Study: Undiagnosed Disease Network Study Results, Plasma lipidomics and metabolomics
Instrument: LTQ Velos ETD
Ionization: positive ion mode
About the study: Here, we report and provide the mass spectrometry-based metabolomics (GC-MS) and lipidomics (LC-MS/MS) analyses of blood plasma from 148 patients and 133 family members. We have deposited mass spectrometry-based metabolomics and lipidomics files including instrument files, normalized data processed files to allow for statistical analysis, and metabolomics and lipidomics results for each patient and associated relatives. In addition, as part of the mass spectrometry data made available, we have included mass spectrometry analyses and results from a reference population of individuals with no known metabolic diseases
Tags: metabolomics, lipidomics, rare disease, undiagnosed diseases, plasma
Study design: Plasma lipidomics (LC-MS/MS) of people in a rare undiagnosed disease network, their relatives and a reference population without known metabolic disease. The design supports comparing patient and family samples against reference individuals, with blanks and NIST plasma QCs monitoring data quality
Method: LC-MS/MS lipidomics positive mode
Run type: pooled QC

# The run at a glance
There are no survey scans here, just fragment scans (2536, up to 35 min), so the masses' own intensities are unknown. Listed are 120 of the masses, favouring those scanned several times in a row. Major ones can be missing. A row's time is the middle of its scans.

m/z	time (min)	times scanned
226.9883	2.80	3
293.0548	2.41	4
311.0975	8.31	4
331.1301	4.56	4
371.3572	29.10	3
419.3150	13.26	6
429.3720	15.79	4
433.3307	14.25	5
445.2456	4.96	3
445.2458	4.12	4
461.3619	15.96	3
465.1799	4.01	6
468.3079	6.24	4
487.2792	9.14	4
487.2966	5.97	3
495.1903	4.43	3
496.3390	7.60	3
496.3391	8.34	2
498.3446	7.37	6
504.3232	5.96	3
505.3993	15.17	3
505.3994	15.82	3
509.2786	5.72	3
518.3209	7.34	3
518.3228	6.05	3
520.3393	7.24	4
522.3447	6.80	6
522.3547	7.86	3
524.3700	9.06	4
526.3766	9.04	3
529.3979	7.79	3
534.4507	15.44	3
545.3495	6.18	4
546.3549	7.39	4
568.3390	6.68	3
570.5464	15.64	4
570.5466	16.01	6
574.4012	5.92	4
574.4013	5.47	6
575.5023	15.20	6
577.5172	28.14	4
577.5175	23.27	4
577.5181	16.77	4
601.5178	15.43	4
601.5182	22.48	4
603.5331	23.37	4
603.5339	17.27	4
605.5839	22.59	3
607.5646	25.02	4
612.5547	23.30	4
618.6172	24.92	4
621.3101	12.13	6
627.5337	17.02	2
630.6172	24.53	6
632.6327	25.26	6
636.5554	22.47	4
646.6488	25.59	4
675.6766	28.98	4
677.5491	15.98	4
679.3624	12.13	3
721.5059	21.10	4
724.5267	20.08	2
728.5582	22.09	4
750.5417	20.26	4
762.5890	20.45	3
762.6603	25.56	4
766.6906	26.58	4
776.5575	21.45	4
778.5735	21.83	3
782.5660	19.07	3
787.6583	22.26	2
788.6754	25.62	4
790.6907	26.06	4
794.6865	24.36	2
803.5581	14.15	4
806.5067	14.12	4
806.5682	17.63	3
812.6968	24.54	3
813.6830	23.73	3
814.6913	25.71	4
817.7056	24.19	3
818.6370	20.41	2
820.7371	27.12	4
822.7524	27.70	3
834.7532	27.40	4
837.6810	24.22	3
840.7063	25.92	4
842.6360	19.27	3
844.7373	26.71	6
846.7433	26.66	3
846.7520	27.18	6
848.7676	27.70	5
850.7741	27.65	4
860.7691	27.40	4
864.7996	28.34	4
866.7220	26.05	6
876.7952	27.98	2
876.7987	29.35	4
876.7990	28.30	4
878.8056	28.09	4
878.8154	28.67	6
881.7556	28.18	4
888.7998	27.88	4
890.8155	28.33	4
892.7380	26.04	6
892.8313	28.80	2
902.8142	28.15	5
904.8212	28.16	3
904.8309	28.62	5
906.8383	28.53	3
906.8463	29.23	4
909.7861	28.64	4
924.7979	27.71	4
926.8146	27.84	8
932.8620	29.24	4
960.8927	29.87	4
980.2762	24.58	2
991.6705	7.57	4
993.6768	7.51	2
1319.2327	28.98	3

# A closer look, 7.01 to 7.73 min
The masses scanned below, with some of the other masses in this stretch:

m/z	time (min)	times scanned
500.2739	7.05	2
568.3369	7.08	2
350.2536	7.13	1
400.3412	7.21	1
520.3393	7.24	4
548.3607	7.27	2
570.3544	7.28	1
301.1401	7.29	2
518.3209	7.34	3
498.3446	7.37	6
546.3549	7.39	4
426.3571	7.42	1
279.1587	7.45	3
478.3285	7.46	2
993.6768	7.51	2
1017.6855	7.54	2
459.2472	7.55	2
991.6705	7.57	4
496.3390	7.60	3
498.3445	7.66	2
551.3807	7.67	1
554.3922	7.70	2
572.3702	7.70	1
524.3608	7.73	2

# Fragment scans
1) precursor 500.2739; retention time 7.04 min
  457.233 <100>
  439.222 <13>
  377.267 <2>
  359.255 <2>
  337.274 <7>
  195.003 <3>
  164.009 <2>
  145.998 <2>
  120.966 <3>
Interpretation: A weak lead: LPE 18:2, C23H44NO7P, [M+Na]+.

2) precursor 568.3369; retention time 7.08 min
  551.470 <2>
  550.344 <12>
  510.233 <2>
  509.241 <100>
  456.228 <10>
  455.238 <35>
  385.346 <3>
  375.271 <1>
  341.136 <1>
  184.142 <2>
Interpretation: Composition C28H52NNaO7P+; not identified further. A better scan would help confirm this. Much of the strong signal is not assigned to this ion.

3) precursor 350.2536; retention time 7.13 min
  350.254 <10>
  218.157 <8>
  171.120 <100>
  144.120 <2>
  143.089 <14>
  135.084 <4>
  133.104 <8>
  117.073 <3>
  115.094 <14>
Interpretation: Formula candidates: C18H40NOS2+ 0.17.

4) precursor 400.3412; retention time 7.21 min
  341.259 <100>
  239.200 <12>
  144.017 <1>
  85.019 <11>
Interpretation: Composition C23H46NO4+; not identified further.

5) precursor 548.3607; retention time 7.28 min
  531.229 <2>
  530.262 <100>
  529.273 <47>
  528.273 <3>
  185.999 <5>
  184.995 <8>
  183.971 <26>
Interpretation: Ion formula probably C28H53NO7P+. What was isolated is the M+2 isotope of that ion.

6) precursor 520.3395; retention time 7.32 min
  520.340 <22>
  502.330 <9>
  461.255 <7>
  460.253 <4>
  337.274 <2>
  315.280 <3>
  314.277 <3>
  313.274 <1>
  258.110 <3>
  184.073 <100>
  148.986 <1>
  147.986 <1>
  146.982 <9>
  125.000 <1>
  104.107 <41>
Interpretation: Likely formula C26H50NO7P ([M+H]+, ion C26H51NO7P+).

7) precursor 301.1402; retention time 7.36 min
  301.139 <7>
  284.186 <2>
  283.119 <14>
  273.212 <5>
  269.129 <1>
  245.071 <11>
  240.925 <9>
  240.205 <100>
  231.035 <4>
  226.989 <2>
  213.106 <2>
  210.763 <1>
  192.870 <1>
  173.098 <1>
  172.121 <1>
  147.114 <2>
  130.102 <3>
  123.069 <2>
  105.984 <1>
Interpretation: Composition C16H22NaO4+; not identified further. Another ion of the same compound would help confirm this. Much of the strong signal is not assigned to this ion.

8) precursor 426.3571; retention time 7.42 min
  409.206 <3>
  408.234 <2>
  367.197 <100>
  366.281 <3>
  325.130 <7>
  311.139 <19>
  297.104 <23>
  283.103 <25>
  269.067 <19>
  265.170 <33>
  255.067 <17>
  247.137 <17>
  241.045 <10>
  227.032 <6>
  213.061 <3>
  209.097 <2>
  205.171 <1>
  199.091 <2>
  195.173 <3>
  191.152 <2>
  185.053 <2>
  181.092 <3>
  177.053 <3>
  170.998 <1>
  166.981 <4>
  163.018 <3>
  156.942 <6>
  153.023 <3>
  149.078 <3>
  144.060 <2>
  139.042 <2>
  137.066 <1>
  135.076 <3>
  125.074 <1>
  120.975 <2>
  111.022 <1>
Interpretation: Ion formula probably C25H48NO4+. A better scan would help confirm this. Much of the strong signal is not assigned to this ion.

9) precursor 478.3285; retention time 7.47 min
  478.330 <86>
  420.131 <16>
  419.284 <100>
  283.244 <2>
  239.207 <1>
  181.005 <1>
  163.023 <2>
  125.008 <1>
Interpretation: Composition C24H49NO6P+; not identified further. A better scan would help confirm this.

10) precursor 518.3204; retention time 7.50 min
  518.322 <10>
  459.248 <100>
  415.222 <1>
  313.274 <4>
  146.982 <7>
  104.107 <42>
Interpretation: Mass differences fit C3H9N to 459.248. Probably LPC 16:0, C24H50NO7P, as [M+Na]+.

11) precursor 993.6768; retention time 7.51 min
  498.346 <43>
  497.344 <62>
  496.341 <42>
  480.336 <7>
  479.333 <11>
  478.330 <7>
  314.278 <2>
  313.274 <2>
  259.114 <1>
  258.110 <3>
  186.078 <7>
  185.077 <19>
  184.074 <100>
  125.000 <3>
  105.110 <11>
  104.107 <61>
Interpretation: Ion formula probably C48H101N2O14P2+. What was isolated is the M+2 isotope of that ion.

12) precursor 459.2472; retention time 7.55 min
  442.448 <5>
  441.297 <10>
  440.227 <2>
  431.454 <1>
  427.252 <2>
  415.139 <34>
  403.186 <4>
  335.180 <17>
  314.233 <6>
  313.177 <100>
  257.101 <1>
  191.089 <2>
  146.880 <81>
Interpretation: Ion formula probably C21H41NaO7P+. A better scan would help confirm this.

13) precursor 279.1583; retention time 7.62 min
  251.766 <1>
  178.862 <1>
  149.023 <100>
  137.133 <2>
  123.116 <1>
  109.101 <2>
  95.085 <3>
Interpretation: [M+H]+ of C16H22O4; a weak lead is Dibutyl phthalate, CCCCOC(=O)c1ccccc1C(=O)OCCCC or something close to it.

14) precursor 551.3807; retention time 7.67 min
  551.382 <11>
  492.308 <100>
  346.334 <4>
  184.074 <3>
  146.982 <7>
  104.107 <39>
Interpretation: Mass differences fit C3H9N to 492.308. Low-mass fragments fit 104.107 C5H14NO+. Often a marker: 104.107 (choline); isomers are possible.

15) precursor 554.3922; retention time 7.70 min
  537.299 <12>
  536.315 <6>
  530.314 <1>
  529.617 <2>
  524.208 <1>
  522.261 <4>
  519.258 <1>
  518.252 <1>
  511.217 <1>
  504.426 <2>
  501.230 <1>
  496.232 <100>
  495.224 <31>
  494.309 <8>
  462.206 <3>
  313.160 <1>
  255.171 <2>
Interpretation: Ion formula probably C26H57N3O7P+. A better scan would help confirm this. Much of the strong signal is not assigned to this ion.

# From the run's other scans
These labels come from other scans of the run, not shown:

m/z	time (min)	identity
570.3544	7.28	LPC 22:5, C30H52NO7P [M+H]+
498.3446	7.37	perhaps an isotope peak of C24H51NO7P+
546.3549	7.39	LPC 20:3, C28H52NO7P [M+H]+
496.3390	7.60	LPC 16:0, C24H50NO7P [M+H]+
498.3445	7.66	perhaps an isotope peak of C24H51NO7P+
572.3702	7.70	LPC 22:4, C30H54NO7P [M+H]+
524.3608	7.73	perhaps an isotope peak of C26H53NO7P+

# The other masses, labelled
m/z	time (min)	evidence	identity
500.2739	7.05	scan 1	tentatively LPE 18:2, C23H44NO7P [M+Na]+
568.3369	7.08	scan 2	probably C28H52NNaO7P+ (the spectrum may be mixed)
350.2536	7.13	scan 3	unlabelled
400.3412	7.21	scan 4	probably C23H46NO4+
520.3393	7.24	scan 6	probably C26H50NO7P [M+H]+
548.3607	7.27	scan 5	perhaps an isotope peak of C28H53NO7P+
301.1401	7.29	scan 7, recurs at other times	probably C16H22NaO4+ (the spectrum may be mixed) (perhaps background, or a peak's tail)
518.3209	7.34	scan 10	likely LPC 16:0, C24H50NO7P [M+Na]+
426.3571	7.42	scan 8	tentatively C25H48NO4+ (the spectrum may be mixed)
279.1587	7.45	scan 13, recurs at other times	tentatively Dibutyl phthalate or an isomer, C16H22O4 [M+H]+, usually a lab contaminant (perhaps background, or a peak's tail)
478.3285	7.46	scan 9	probably C24H49NO6P+
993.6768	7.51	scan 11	perhaps an isotope peak of C48H101N2O14P2+
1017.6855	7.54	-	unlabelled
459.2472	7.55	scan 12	tentatively C21H41NaO7P+
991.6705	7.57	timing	probably [2M+H]+ of the molecule that gives 496.3390 (LPC 16:0)
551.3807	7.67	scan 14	unlabelled
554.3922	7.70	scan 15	tentatively C26H57N3O7P+ (the spectrum may be mixed)

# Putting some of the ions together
- At 7.60 min, 2 masses probably come from one molecule, LPC 16:0 (C24H50NO7P): 496.3390 [M+H]+ and 991.6705 [2M+H]+.